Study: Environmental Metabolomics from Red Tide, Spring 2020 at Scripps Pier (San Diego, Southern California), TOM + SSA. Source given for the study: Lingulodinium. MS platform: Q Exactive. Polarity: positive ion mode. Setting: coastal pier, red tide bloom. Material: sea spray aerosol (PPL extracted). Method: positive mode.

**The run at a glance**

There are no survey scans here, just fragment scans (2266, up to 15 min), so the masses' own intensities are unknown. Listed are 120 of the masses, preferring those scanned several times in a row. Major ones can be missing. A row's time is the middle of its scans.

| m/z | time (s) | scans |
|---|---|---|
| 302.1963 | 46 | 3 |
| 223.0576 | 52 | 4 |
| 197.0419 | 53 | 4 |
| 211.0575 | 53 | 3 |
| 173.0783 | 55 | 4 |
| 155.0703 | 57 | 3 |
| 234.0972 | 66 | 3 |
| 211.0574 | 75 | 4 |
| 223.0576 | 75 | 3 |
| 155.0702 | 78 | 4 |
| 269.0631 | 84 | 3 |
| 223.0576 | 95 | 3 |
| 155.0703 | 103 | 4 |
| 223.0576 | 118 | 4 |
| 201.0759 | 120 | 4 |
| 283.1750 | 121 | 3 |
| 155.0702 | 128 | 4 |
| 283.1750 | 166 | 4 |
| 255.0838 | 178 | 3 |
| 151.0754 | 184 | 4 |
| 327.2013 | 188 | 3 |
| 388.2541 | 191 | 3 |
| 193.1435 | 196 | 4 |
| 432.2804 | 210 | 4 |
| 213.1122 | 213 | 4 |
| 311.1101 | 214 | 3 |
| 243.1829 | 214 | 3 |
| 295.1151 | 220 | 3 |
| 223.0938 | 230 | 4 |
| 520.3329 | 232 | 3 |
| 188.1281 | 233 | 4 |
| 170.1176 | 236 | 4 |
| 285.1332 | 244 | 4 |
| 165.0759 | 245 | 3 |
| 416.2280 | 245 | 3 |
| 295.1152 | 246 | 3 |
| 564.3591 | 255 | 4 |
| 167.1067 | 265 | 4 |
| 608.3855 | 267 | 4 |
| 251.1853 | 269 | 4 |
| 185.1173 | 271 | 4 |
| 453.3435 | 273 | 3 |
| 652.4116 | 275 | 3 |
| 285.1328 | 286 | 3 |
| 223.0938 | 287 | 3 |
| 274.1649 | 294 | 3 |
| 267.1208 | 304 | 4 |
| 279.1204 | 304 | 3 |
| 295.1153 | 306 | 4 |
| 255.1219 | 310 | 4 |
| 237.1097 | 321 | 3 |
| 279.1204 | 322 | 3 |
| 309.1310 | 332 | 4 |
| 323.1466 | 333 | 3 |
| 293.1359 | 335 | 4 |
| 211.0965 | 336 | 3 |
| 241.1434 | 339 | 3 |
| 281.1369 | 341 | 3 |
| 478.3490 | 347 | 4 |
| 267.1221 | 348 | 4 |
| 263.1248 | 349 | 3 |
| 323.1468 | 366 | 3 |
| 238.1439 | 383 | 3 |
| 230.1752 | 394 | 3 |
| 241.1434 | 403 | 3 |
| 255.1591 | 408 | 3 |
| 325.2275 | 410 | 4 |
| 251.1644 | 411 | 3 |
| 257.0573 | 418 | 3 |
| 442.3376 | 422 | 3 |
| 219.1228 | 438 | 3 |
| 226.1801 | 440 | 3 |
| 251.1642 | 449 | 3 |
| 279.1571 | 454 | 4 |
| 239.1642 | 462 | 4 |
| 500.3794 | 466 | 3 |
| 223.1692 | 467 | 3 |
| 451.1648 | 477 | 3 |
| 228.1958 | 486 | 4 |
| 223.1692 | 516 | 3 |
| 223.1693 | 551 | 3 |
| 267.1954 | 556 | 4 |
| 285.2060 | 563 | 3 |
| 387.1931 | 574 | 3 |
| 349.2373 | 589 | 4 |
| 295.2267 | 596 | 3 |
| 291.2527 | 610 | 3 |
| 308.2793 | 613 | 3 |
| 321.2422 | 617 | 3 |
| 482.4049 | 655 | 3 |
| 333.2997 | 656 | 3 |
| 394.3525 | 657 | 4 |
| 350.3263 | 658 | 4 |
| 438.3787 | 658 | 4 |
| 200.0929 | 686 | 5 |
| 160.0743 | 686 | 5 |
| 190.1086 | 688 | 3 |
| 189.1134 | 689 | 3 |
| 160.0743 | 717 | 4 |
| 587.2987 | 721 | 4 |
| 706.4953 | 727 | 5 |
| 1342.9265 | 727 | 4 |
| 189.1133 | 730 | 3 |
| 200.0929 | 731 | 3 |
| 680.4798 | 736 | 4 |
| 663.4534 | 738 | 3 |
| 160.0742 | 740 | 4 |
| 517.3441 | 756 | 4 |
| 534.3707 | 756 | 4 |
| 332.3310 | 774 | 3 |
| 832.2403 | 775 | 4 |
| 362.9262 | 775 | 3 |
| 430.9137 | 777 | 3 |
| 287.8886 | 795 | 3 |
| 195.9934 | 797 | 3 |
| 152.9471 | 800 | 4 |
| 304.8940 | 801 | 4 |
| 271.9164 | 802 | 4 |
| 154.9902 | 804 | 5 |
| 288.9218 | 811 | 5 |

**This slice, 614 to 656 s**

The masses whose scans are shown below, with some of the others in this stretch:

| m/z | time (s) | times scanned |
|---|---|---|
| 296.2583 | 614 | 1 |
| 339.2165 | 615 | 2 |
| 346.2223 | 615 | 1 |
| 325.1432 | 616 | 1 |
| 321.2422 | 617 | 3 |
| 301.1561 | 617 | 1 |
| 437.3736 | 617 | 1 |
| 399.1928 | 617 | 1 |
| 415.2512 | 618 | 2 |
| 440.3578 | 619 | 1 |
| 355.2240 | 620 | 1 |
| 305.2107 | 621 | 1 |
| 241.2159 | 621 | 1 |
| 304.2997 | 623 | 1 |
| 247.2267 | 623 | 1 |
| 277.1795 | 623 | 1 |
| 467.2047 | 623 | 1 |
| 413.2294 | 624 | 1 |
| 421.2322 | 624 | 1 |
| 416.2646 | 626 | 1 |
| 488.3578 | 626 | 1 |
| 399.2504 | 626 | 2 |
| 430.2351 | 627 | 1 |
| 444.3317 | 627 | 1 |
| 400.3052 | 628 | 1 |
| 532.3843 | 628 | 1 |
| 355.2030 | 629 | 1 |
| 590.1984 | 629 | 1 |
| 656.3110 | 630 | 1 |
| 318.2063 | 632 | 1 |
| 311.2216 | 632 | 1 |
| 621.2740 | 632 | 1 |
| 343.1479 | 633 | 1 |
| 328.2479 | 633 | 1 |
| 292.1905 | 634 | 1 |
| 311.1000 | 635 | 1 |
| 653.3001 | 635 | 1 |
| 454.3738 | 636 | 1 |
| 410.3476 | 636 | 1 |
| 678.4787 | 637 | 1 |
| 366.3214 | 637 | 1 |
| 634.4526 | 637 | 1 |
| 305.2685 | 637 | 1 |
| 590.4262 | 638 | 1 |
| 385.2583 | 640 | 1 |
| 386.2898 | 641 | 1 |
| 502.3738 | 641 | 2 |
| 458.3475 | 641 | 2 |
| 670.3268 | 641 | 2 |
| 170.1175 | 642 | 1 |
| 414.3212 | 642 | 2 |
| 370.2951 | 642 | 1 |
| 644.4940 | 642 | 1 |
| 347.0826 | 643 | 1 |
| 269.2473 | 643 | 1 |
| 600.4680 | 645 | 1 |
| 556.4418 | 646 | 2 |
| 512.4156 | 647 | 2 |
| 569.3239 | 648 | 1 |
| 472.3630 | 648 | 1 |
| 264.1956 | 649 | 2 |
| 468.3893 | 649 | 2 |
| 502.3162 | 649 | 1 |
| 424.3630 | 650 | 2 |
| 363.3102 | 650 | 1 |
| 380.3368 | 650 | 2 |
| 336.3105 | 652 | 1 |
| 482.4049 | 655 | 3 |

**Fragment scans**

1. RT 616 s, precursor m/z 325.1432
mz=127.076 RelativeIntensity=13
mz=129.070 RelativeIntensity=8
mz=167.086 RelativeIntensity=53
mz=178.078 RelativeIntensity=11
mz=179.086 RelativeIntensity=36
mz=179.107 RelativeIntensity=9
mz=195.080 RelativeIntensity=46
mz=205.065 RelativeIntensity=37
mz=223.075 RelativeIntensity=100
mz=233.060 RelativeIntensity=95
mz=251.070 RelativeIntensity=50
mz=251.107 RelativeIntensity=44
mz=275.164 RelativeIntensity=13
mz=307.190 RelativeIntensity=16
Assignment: C20H21O4+; most likely C20H20O4 as [M+H]+. No structure assigned.
Annotated peaks: 251.107: C17H15O2+ loss of C3H6O2 | 251.070: C16H11O3+ loss of C4H10O | 223.075: C15H11O2+ loss of C5H10O2 | 205.065: C15H9O+ loss of C5H12O3 | 195.080: C14H11O+ loss of C6H10O3 | 179.107: C11H15O2+ loss of C9H6O2 | 179.086: C14H11+ loss of C6H10O4 | 178.078: C14H10+• | 167.086: C13H11+ loss of C7H10O4 | 129.070: C10H9+ loss of C10H12O4 | 127.076: C7H11O2+ loss of C13H10O2
Candidates for C20H20O4 [M+H]+, with the chance of each: diethyl (E)-2,3-diphenylbut-2-enedioate, CCOC(=O)C(=C(C(=O)OCC)c1ccccc1)c1ccccc1: 0.34 | none of these: 0.66

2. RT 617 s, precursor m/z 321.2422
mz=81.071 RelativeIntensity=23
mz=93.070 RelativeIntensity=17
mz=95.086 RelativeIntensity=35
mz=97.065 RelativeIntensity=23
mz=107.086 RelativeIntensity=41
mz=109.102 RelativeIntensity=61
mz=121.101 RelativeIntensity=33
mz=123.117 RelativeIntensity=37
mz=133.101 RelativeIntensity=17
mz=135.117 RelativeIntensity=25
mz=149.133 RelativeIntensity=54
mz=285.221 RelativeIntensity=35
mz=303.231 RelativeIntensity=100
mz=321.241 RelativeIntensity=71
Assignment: Precursor loses H2O to 303.231, 2 H2O to 285.221. Fragments with one fitting formula: 149.133 C11H17+, 135.117 C10H15+, 133.101 C10H13+, 123.117 C9H15+, 109.102 C8H13+, 107.086 C8H11+, 97.065 C6H9O+, 95.086 C7H11+, 93.070 C7H9+, 81.071 C6H9+.

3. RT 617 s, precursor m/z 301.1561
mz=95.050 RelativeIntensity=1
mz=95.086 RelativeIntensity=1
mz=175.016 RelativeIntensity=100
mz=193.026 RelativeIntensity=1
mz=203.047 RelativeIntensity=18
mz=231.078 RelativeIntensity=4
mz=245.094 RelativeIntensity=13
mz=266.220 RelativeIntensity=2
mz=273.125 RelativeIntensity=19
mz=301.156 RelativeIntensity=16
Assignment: Tentative composition C15H26O4P+.
Annotated peaks: 301.156: C15H26O4P+ precursor | 273.125: C13H22O4P+ loss of C2H4 | 245.094: C11H18O4P+ loss of C4H8 | 203.047: C8H12O4P+ loss of C7H14 | 175.016: C6H8O4P+ loss of C9H18
Candidates for C15H25O4P [M+H]+, with the chance of each: butyl pentyl phenyl phosphate, CCCCCOP(=O)(OCCCC)Oc1ccccc1 (in silico): 0.12 | none of these: 0.88

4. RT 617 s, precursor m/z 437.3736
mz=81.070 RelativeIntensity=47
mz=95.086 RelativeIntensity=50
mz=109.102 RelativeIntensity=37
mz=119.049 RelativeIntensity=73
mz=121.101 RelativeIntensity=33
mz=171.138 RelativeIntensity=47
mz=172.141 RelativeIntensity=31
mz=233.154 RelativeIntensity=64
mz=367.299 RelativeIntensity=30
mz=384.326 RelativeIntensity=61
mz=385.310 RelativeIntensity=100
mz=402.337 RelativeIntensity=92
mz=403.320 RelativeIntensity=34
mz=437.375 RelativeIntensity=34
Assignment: Candidate ion formulas, none certain: C26H49N2O3+ 0.95. Top candidate: [M+H]+ of C26H48N2O3. If C26H49N2O3+: assigned ions: 402.337 C26H44NO2+, 233.154 C15H21O2+, 171.138 C10H19O2+, 119.049 C8H7O+, 109.102 C8H13+, 95.086 C7H11+, 81.070 C6H9+.

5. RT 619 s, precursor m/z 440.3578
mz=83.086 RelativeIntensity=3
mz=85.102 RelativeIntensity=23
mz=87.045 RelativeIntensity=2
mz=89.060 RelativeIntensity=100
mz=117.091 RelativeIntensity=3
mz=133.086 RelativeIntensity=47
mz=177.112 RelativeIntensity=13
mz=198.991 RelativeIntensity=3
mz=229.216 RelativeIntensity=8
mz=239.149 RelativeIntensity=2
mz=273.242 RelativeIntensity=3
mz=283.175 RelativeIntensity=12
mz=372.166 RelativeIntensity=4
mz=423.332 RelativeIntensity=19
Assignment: C22H50NO7+; most likely C22H46O7 as [M+NH4]+. No structure assigned.
Annotated peaks: 423.332: C22H47O7+ loss of NH3 | 283.175: C12H27O7+ loss of C10H23N | 229.216: C14H29O2+ | 177.112: C8H17O4+ | 133.086: C6H13O3+ | 89.060: C4H9O2+ | 85.102: C6H13+
Candidates for C22H46O7 [M+NH4]+, with the chance of each: CCCCCCCCCCOCCOCCOCCOCCOCCOCCO: 0.45 | CC(C)CCCCCCCOCCOCCOCCOCCOCCOCCO: 0.06 | none of these: 0.49

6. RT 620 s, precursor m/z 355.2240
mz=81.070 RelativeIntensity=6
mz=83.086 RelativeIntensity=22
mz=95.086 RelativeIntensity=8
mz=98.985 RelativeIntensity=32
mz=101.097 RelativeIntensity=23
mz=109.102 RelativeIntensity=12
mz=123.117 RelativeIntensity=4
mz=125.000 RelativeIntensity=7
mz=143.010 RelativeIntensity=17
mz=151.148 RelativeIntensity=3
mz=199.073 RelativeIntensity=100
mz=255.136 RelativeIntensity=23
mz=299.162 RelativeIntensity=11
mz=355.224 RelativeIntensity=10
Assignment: C16H36O6P+; most likely C16H35O6P as [M+H]+. No structure assigned. Likely class: Organic phosphoric acids and derivatives.
Annotated peaks: 355.224: C16H36O6P+ precursor | 299.162: C12H28O6P+ loss of C4H8 | 255.136: C10H24O5P+ loss of C6H12O | 199.073: C6H16O5P+ loss of C10H20O | 143.010: C2H8O5P+ | 125.000: C2H6O4P+ | 123.117: C9H15+ | 109.102: C8H13+ | 101.097: C6H13O+ | 98.985: H4O4P+ | 95.086: C7H11+ | 83.086: C6H11+ | 81.070: C6H9+
Candidates for C16H35O6P [M+H]+, with the chance of each: CCCCOCCOP(=O)(OCCCC)OCCOCCCC (in silico): 0.22 | none of these: 0.78

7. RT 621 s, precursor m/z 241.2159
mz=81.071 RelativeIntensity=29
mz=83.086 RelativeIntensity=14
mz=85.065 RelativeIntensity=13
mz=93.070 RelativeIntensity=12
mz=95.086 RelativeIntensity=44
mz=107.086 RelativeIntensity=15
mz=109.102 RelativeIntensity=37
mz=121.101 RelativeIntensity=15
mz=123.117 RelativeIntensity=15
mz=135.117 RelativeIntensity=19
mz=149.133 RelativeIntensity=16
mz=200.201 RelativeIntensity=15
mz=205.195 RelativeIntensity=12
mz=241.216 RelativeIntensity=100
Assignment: C15H29O2+; most likely C15H28O2 as [M+H]+. No structure assigned.
Annotated peaks: 241.216: C15H29O2+ precursor | 205.195: C15H25+ loss of 2 H2O | 123.117: C9H15+ loss of C6H14O2 | 109.102: C8H13+ loss of C7H16O2 | 107.086: C8H11+ | 95.086: C7H11+ loss of C8H18O2 | 93.070: C7H9+ | 85.065: C5H9O+ loss of C10H20O | 83.086: C6H11+ loss of C9H18O2 | 81.071: C6H9+ loss of C9H20O2

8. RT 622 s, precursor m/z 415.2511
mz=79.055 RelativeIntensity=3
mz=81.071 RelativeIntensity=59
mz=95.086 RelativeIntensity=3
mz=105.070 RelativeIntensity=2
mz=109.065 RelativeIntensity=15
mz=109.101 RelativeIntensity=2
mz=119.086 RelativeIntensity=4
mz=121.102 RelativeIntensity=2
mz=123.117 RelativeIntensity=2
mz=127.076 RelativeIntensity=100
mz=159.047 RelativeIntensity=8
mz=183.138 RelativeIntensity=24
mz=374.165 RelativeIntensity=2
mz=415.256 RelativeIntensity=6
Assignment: Candidate ion formulas, none certain: C22H39O5S+ 0.84. Top candidate: [M+H]+ of C22H38O5S. If C22H39O5S+: fragments: 183.138 C11H19O2+, 159.047 C7H11O2S+, 127.076 C7H11O2+, 119.086 C9H11+, 109.065 C7H9O+, 81.071 C6H9+.

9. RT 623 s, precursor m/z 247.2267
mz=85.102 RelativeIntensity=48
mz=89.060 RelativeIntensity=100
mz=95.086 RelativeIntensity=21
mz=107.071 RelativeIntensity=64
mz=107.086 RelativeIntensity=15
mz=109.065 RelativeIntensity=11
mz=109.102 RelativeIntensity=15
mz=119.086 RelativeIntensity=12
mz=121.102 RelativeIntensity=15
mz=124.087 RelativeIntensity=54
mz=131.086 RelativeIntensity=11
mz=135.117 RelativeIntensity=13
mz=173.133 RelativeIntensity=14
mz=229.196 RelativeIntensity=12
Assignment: C14H31O3+; most likely C14H30O3 as [M+H]+. No structure assigned.
Annotated peaks: 135.117: C10H15+ | 109.102: C8H13+ | 107.086: C8H11+ | 107.071: C4H11O3+ loss of C10H20 | 95.086: C7H11+ | 85.102: C6H13+ loss of C8H18O3
Candidates for C14H30O3 [M+H]+, with the chance of each: 2-(2-decoxyethoxy)ethanol, CCCCCCCCCCOCCOCCO: 0.37 | none of these: 0.63

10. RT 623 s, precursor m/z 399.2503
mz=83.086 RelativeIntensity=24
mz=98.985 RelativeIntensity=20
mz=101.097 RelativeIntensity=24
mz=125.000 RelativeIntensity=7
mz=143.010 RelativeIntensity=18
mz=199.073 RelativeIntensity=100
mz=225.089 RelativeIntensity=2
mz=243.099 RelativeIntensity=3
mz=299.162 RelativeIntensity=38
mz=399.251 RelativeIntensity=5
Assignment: [M+H]+, C18H39O7P, C(CC)COCCOP(=O)(OCCOCCCC)OCCOCCCC, Tri(butoxyethyl)phosphate [level 2] No standard was run, so an isomer is possible.
Annotated peaks: 399.251: C18H40O7P+ precursor | 299.162: C12H28O6P+ from *OP(=O)(OCCOCCCC)OCCOCCCC | 243.099: C8H20O6P+ loss of C10H20O | 225.089: C8H18O5P+ loss of C10H22O2 | 199.073: C6H16O5P+ | 143.010: C2H8O5P+ | 125.000: C2H6O4P+ | 101.097: C6H13O+ from *CCOCCCC | 98.985: H4O4P+ | 83.086: C6H11+

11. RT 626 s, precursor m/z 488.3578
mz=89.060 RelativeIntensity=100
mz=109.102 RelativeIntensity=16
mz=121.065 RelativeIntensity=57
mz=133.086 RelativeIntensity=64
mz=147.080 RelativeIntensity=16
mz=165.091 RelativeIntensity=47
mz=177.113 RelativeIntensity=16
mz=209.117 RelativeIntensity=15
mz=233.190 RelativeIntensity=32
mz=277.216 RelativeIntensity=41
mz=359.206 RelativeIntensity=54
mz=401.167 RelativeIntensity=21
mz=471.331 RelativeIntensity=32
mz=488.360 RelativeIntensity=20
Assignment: [M+NH4]+ of C26H46O7; best candidate, uncertain: CC(C)(C)CC(C)(C)c1ccc(OCCOCCOCCOCCOCCOCCO)cc1.
Annotated peaks: 488.360: C26H50NO7+ precursor | 233.190: C16H25O+ | 209.117: C12H17O3+ | 165.091: C10H13O2+ | 147.080: C10H11O+ | 121.065: C8H9O+ | 109.102: C8H13+
Candidates for C26H46O7 [M+NH4]+, with the chance of each: CC(C)(C)CC(C)(C)c1ccc(OCCOCCOCCOCCOCCOCCO)cc1: 0.51 | none of these: 0.49

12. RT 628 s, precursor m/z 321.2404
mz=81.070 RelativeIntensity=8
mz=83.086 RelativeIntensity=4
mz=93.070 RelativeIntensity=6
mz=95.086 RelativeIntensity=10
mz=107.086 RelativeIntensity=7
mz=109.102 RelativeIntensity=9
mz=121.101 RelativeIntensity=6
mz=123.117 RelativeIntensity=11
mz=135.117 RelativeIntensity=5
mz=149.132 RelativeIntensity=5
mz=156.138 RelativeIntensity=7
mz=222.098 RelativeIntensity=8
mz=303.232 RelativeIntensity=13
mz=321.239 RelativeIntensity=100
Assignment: Precursor loses H2O to 303.232. Fragments with one fitting formula: 156.138 C9H18NO+, 149.132 C11H17+, 123.117 C9H15+, 109.102 C8H13+, 107.086 C8H11+, 95.086 C7H11+, 93.070 C7H9+, 83.086 C6H11+, 81.070 C6H9+.

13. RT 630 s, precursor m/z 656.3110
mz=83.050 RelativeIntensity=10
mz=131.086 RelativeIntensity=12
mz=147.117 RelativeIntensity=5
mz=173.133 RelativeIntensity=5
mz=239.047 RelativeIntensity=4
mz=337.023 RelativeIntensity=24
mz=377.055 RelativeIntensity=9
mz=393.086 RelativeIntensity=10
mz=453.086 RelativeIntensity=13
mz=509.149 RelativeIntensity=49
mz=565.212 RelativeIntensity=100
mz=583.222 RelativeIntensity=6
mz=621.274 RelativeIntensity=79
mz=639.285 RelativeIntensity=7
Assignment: Fragments with one fitting formula: 131.086 C10H11+, 83.050 C5H7O+.

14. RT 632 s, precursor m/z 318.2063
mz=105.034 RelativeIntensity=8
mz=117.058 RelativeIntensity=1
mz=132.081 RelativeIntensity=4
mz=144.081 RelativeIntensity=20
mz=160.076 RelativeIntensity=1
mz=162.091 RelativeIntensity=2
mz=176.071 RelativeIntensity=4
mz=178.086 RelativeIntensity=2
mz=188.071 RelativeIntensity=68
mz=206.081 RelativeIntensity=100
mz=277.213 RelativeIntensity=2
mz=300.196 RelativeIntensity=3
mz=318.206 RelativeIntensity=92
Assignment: The ion is C19H28NO3+.
Annotated peaks: 318.206: C19H28NO3+ precursor | 206.081: C11H12NO3+ loss of C8H16 | 188.071: C11H10NO2+ loss of C8H18O | 176.071: C10H10NO2+ loss of C9H18O | 144.081: C10H10N+ loss of C9H18O3 | 105.034: C7H5O+

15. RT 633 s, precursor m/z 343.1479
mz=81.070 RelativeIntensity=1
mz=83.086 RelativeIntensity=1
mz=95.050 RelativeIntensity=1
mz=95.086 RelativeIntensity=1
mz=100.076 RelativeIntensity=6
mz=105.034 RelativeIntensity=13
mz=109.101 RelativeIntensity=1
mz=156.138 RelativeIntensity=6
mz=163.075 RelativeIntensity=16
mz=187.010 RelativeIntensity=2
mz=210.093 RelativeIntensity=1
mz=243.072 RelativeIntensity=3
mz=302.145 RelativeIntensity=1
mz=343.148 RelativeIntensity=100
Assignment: Candidate ion formulas, none certain: C19H23N2O2S+ 0.51. Top candidate: [M+H]+ of C19H22N2O2S. If C19H23N2O2S+: fragments: 163.075 C10H11O2+, 156.138 C9H18NO+, 109.101 C8H13+, 105.034 C7H5O+, 100.076 C5H10NO+, 95.086 C7H11+, 83.086 C6H11+, 81.070 C6H9+.

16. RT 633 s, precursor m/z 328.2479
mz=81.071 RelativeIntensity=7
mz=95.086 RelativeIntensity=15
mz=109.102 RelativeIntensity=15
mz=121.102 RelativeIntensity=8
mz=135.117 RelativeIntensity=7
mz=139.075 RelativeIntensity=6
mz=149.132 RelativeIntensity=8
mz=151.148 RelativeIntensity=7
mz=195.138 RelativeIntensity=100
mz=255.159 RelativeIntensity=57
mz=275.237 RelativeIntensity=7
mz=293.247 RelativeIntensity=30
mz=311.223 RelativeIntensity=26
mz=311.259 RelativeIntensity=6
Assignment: The ion is C18H34NO4+.
Annotated peaks: 311.223: C18H31O4+ loss of NH3 | 255.159: C14H23O4+ loss of C4H11N | 195.138: C12H19O2+ loss of C6H15NO2 | 151.148: C11H19+ loss of C7H15NO4 | 149.132: C11H17+ loss of C7H17NO4 | 139.075: C8H11O2+ loss of C10H23NO2 | 135.117: C10H15+ loss of C8H19NO4 | 109.102: C8H13+ | 95.086: C7H11+ | 81.071: C6H9+

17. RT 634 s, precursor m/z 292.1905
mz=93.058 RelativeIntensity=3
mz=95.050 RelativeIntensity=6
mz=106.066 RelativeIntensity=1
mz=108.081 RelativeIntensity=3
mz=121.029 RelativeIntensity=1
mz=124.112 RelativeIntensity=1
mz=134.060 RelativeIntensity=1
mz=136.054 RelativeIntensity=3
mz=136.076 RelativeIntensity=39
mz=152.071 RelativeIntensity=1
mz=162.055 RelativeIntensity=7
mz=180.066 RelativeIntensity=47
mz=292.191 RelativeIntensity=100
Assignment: C17H26NO3+; most likely C17H25NO3 as [M+H]+. No structure assigned.
Annotated peaks: 292.191: C17H26NO3+ precursor | 180.066: C9H10NO3+ loss of C8H16 | 162.055: C9H8NO2+ loss of C8H18O | 136.076: C8H10NO+ loss of C9H16O2 | 108.081: C7H10N+ loss of C10H16O3 | 95.050: C6H7O+ loss of C11H19NO2
Candidates for C17H25NO3 [M+H]+, with the chance of each: octyl 4-acetamidobenzoate, CCCCCCCCOC(=O)c1ccc(NC(C)=O)cc1 (in silico): 0.14 | CCCCCCCCOC(=O)c1ccc(N(C)C=O)cc1 (in silico): 0.05 | none of these: 0.81

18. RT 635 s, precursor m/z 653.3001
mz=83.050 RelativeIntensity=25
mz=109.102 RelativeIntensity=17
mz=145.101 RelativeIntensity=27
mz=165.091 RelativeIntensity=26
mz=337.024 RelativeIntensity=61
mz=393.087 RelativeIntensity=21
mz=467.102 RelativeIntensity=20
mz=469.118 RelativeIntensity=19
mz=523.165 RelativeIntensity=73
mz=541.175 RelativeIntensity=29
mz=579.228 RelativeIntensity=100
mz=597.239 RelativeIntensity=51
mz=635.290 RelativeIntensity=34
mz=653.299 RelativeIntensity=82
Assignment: Formula only (level 4): ion C38H45F3O4P+; adduct uncertain.
Annotated peaks: 653.299: C38H45F3O4P+ precursor | 635.290: C38H43F3O3P+ loss of H2O | 597.239: C34H37F3O4P+ loss of C4H8 | 579.228: C34H35F3O3P+ loss of C4H10O | 541.175: C30H29F3O4P+ loss of C8H16 | 523.165: C30H27F3O3P+ loss of C8H18O | 469.118: C26H21F3O3P+ loss of C12H24O | 467.102: C26H19F3O3P+ loss of C12H26O | 145.101: C11H13+ | 109.102: C8H13+ | 83.050: C5H7O+

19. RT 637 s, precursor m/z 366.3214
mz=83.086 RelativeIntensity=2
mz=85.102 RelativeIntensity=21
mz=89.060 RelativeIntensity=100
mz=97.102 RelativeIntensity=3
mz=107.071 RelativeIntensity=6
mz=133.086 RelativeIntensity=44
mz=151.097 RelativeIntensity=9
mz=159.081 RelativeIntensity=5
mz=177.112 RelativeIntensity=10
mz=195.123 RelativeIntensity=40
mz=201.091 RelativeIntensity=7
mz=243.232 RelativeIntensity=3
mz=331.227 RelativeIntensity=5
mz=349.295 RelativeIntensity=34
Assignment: C19H44NO5+; most likely C19H40O5 as [M+NH4]+. No structure assigned. Likely class: Organooxygen compounds.
Annotated peaks: 349.295: C19H41O5+ loss of NH3 | 195.123: C8H19O5+ loss of C11H25N | 151.097: C6H15O4+ | 107.071: C4H11O3+ | 85.102: C6H13+
Candidates for C19H40O5 [M+NH4]+, with the chance of each: 2-[2-[2-(2-undecoxyethoxy)ethoxy]ethoxy]ethanol, CCCCCCCCCCCOCCOCCOCCOCCO: 0.49 | none of these: 0.51

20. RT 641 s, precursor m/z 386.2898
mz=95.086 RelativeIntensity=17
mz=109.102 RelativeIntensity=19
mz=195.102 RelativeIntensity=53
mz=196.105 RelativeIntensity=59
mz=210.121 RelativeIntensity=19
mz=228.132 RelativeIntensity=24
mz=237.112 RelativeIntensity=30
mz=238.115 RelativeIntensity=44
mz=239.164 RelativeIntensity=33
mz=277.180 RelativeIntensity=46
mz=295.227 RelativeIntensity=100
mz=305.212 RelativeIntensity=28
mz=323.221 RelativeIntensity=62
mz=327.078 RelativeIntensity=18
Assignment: Tentative composition C21H40NO5+.

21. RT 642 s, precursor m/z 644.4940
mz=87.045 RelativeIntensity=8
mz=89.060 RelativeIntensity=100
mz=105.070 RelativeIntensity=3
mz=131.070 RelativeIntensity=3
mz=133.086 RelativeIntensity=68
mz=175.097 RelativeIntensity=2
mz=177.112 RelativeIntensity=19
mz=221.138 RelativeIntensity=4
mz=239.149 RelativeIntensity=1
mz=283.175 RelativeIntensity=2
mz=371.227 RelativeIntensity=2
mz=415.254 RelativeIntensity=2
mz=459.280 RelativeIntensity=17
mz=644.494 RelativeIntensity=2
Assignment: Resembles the [M+NH4]+ spectrum of Polidocanol (CCCCCCCCCCCCOCCOCCOCCOCCOCCOCCOCCOCCOCCO, m/z 600.4681); the precursor differs by +C2H4O. That gives C32H66O11 ([M+NH4]+). The link is tentative.
Annotated peaks: 644.494: C32H70NO11+ precursor | 459.280: C20H43O11+ loss of C12H27N | 415.254: C18H39O10+ | 283.175: C12H27O7+ | 239.149: C10H23O6+ | 221.138: C10H21O5+ | 177.112: C8H17O4+ | 175.097: C8H15O4+ | 133.086: C6H13O3+ | 131.070: C6H11O3+ | 89.060: C4H9O2+ | 87.045: C4H7O2+

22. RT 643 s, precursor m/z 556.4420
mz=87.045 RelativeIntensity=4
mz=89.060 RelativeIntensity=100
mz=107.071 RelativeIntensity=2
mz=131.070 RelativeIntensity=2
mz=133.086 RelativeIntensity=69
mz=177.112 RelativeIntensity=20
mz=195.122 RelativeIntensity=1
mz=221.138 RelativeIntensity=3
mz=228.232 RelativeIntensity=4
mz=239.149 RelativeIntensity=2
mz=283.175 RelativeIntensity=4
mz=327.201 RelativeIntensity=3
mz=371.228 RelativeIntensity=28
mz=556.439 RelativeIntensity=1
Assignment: Likely Octaethylene glycol monododecyl ether, CCCCCCCCCCCCOCCOCCOCCOCCOCCOCCOCCOCCO or a close isomer (C28H58O9, [M+NH4]+).
Annotated peaks: 556.439: C28H62NO9+ precursor | 371.228: C16H35O9+ loss of C12H27N | 177.112: C8H17O4+ | 133.086: C6H13O3+ | 89.060: C4H9O2+ | 87.045: C4H7O2+

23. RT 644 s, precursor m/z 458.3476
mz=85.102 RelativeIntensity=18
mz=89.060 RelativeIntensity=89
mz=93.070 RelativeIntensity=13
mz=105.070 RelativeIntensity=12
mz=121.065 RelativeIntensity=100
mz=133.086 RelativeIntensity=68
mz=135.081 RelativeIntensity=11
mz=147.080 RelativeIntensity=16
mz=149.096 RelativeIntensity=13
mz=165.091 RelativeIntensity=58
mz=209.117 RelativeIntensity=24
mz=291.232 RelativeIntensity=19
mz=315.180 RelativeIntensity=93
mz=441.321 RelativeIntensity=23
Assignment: C25H48NO6+; most likely C25H44O6 as [M+NH4]+. No structure assigned. Likely class: Benzene and substituted derivatives.
Annotated peaks: 441.321: C25H45O6+ loss of NH3 | 315.180: C16H27O6+ loss of C9H21N | 209.117: C12H17O3+ | 165.091: C10H13O2+ | 149.096: C10H13O+ | 147.080: C10H11O+ | 135.081: C9H11O+ | 121.065: C8H9O+ | 105.070: C8H9+ | 93.070: C7H9+ | 85.102: C6H13+
Candidates for C25H44O6 [M+NH4]+, with the chance of each: CCCCCCC(C)(C)c1ccc(OCCOCCOCCOCCOCCO)cc1: 0.28 | CCCCCCCCCc1ccc(OCCOCCOCCOCCOCCO)cc1: 0.14 | none of these: 0.58

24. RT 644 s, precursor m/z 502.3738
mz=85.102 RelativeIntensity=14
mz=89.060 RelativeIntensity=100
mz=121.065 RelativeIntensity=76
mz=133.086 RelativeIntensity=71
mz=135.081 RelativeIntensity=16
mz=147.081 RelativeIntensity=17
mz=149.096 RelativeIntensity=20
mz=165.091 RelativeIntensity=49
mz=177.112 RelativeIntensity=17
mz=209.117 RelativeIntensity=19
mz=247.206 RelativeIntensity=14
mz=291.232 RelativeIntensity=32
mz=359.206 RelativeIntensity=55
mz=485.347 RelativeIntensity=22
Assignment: The ion is C27H52NO7+. Likely class: Benzene and substituted derivatives.
Annotated peaks: 485.347: C27H49O7+ loss of NH3 | 359.206: C18H31O7+ loss of C9H21N | 247.206: C17H27O+ | 209.117: C12H17O3+ | 165.091: C10H13O2+ | 149.096: C10H13O+ | 147.081: C10H11O+ | 135.081: C9H11O+ | 121.065: C8H9O+ | 85.102: C6H13+

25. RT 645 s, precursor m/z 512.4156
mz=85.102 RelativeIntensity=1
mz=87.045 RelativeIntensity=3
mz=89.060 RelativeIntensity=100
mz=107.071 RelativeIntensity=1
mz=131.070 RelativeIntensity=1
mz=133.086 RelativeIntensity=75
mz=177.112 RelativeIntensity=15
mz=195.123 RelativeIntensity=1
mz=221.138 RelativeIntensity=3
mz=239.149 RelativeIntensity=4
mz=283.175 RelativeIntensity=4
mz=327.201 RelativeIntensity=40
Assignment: C26H58NO8+; most likely C26H54O8 as [M+NH4]+. No structure assigned. Likely class: Organooxygen compounds.
Annotated peaks: 327.201: C14H31O8+ loss of C12H27N | 177.112: C8H17O4+ | 133.086: C6H13O3+ | 89.060: C4H9O2+

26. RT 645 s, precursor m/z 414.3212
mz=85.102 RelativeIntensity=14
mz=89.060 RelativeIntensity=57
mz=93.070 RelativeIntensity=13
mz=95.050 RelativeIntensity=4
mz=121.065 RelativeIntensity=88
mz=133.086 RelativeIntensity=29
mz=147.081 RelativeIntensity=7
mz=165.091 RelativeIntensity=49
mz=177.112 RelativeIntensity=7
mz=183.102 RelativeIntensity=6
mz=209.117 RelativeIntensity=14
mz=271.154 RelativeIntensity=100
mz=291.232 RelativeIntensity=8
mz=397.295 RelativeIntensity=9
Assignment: C23H44NO5+; most likely C23H40O5 as [M+NH4]+. No structure assigned.
Annotated peaks: 397.295: C23H41O5+ loss of NH3 | 271.154: C14H23O5+ loss of C9H21N | 209.117: C12H17O3+ | 183.102: C10H15O3+ | 165.091: C10H13O2+ | 147.081: C10H11O+ | 121.065: C8H9O+ | 95.050: C6H7O+ | 93.070: C7H9+ | 85.102: C6H13+

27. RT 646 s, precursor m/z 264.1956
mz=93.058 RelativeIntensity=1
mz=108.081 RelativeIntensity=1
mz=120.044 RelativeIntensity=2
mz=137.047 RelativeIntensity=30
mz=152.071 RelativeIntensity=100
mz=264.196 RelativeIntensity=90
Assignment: C16H26NO2+; most likely C16H25NO2 as [M+H]+. No structure assigned.
Annotated peaks: 264.196: C16H26NO2+ precursor | 152.071: C8H10NO2+ loss of C8H16 | 137.047: C7H7NO2+•

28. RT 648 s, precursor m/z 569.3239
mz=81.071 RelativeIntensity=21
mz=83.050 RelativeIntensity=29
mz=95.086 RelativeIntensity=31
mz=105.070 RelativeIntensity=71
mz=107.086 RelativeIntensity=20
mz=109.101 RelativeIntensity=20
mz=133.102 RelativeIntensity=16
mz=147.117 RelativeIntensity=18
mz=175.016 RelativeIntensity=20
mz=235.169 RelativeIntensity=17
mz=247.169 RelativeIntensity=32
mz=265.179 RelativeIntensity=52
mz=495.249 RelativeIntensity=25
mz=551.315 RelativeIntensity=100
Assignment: Precursor loses H2O to 551.315. Fragments with one fitting formula: 147.117 C11H15+, 133.102 C10H13+, 109.101 C8H13+, 107.086 C8H11+, 105.070 C8H9+, 95.086 C7H11+, 83.050 C5H7O+, 81.071 C6H9+.

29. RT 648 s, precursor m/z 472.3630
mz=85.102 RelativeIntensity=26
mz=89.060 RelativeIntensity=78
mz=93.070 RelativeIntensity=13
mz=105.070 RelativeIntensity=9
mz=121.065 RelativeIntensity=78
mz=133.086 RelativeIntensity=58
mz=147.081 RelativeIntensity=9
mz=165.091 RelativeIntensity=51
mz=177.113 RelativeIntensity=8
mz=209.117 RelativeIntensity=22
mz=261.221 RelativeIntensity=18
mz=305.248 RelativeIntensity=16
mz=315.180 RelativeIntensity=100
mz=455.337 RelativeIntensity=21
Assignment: The ion is C26H50NO6+.
Annotated peaks: 455.337: C26H47O6+ loss of NH3 | 315.180: C16H27O6+ loss of C10H23N | 209.117: C12H17O3+ | 165.091: C10H13O2+ | 147.081: C10H11O+ | 121.065: C8H9O+ | 105.070: C8H9+ | 93.070: C7H9+ | 85.102: C6H13+

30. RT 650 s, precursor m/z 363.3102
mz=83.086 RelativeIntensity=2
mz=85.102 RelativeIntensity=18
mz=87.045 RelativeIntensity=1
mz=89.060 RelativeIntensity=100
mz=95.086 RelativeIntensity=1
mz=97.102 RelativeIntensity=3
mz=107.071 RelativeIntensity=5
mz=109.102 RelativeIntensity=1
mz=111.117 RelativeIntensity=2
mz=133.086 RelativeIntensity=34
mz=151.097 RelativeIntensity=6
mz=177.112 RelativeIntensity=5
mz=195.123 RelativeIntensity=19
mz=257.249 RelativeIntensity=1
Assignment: The ion is C20H43O5+.
Annotated peaks: 195.123: C8H19O5+ loss of C12H24 | 151.097: C6H15O4+ | 107.071: C4H11O3+ | 85.102: C6H13+

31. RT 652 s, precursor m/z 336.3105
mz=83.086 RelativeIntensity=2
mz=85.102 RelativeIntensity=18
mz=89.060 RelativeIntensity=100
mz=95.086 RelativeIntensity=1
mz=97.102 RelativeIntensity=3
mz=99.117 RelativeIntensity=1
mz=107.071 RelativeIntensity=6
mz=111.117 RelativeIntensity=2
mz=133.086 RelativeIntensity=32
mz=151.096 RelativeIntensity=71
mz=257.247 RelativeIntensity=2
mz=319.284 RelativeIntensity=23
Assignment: Likely Triethylene Glycol Monododecyl Ether, CCCCCCCCCCCCOCCOCCOCCO or a close isomer (C18H38O4, [M+NH4]+).
Annotated peaks: 151.096: C6H15O4+ loss of C12H27N | 107.071: C4H11O3+ | 85.102: C6H13+

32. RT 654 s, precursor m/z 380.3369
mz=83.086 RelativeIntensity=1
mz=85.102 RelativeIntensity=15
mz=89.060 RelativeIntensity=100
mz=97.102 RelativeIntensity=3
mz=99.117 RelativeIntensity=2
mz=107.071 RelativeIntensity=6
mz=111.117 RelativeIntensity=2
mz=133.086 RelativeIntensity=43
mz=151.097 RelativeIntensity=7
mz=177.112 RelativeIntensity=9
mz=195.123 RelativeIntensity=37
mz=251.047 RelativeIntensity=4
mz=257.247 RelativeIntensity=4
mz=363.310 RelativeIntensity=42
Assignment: Likely 3,6,9,12-Tetraoxatetracosan-1-ol, CCCCCCCCCCCCOCCOCCOCCOCCO or a close isomer (C20H42O5, [M+NH4]+).
Annotated peaks: 363.310: C20H43O5+ loss of NH3 | 195.123: C8H19O5+ loss of C12H27N | 151.097: C6H15O4+ | 107.071: C4H11O3+ | 85.102: C6H13+

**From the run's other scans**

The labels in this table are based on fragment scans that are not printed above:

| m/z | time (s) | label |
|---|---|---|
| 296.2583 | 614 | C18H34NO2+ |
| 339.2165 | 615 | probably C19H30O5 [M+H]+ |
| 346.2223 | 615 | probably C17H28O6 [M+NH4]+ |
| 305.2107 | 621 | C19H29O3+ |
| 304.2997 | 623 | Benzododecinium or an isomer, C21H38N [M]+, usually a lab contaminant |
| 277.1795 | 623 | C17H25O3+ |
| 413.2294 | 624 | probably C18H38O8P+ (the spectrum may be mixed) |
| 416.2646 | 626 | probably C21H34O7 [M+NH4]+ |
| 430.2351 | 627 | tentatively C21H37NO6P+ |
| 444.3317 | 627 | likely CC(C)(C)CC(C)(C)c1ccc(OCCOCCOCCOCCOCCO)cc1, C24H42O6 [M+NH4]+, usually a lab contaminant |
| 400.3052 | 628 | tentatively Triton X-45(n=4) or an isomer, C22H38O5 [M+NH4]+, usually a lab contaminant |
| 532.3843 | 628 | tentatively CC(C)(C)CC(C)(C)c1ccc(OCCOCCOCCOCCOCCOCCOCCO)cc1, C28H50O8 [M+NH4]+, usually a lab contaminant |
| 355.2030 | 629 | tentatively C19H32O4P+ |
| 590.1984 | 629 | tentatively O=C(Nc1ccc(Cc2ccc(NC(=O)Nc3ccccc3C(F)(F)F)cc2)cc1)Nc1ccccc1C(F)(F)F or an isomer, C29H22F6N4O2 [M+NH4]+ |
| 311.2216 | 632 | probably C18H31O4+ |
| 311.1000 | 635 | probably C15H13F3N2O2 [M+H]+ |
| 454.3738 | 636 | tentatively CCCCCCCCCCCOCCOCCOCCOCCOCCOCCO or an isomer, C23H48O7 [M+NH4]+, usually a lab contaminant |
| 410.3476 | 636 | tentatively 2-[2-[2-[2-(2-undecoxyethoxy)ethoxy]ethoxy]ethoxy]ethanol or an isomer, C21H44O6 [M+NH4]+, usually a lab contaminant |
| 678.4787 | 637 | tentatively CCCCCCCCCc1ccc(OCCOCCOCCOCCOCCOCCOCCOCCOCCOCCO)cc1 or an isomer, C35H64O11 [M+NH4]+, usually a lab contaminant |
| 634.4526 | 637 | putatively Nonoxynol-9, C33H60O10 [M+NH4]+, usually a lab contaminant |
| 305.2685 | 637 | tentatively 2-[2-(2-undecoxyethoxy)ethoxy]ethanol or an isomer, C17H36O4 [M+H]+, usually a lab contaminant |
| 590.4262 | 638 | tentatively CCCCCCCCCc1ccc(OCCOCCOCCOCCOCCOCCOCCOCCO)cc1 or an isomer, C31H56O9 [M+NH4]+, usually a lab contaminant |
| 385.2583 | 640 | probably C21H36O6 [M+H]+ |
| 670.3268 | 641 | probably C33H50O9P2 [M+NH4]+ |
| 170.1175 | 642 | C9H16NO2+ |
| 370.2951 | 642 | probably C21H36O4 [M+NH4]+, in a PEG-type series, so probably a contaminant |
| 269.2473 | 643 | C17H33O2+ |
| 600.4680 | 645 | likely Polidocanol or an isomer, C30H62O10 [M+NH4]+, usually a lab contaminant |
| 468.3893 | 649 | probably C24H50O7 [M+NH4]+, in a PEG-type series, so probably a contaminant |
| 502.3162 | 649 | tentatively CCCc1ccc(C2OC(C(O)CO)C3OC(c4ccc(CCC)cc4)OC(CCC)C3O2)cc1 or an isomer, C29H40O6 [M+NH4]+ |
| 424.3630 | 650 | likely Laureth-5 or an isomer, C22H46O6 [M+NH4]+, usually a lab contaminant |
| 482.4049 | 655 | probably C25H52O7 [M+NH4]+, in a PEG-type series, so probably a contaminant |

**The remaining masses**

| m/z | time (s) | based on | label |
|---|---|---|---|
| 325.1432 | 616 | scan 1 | probably C20H20O4 [M+H]+ |
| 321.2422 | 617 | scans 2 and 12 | unknown |
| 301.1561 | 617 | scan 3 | tentatively C15H26O4P+ |
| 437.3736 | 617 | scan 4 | unknown |
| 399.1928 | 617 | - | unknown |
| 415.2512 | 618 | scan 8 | unknown |
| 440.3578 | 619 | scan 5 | probably C22H46O7 [M+NH4]+ |
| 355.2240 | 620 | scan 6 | probably C16H35O6P [M+H]+ |
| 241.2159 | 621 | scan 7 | probably C15H28O2 [M+H]+ |
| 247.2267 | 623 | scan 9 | probably C14H30O3 [M+H]+ |
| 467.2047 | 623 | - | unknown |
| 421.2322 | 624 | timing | probably [M+Na]+ of the molecule that gives 399.2504 (putatively Tri(butoxyethyl)phosphate), usually a lab contaminant |
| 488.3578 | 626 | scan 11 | tentatively CC(C)(C)CC(C)(C)c1ccc(OCCOCCOCCOCCOCCOCCO)cc1, C26H46O7 [M+NH4]+, usually a lab contaminant |
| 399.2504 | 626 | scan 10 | putatively Tri(butoxyethyl)phosphate, C18H39O7P [M+H]+, usually a lab contaminant |
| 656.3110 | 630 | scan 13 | unknown |
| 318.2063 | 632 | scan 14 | C19H28NO3+ |
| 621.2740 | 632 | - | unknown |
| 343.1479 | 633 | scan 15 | unknown |
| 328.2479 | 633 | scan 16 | C18H34NO4+ |
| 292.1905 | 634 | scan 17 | probably C17H25NO3 [M+H]+ |
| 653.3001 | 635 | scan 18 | C38H45F3O4P+ |
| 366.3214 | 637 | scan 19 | probably C19H40O5 [M+NH4]+ |
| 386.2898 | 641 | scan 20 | tentatively C21H40NO5+ |
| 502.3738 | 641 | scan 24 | C27H52NO7+, in a PEG-type series, so probably a contaminant |
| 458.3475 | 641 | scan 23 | probably C25H44O6 [M+NH4]+, in a PEG-type series, so probably a contaminant |
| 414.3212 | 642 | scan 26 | probably C23H40O5 [M+NH4]+, in a PEG-type series, so probably a contaminant |
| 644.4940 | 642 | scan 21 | probably C32H66O11 [M+NH4]+, in a PEG-type series, so probably a contaminant |
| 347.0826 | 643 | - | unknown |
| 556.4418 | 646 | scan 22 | likely Octaethylene glycol monododecyl ether or an isomer, C28H58O9 [M+NH4]+, usually a lab contaminant |
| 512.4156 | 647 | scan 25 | probably C26H54O8 [M+NH4]+, in a PEG-type series, so probably a contaminant |
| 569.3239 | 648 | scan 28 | unknown |
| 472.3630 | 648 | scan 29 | C26H50NO6+ |
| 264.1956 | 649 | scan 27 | probably C16H25NO2 [M+H]+ |
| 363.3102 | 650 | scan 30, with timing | probably [M+H]+ of the molecule that gives 380.3368 (likely 3,6,9,12-Tetraoxatetracosan-1-ol or an isomer), usually a lab contaminant |
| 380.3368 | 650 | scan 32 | likely 3,6,9,12-Tetraoxatetracosan-1-ol or an isomer, C20H42O5 [M+NH4]+, usually a lab contaminant |
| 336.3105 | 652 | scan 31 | likely Triethylene Glycol Monododecyl Ether or an isomer, C18H38O4 [M+NH4]+, usually a lab contaminant |

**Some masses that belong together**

- At 626 s, 2 masses probably come from one molecule, putatively Tri(butoxyethyl)phosphate (C18H39O7P), usually a lab contaminant: 399.2504 [M+H]+ and 421.2322 [M+Na]+.
- At 650 s, 2 masses probably come from one molecule, likely 3,6,9,12-Tetraoxatetracosan-1-ol or an isomer (C20H42O5), usually a lab contaminant: 380.3368 [M+NH4]+ and 363.3102 [M+H]+.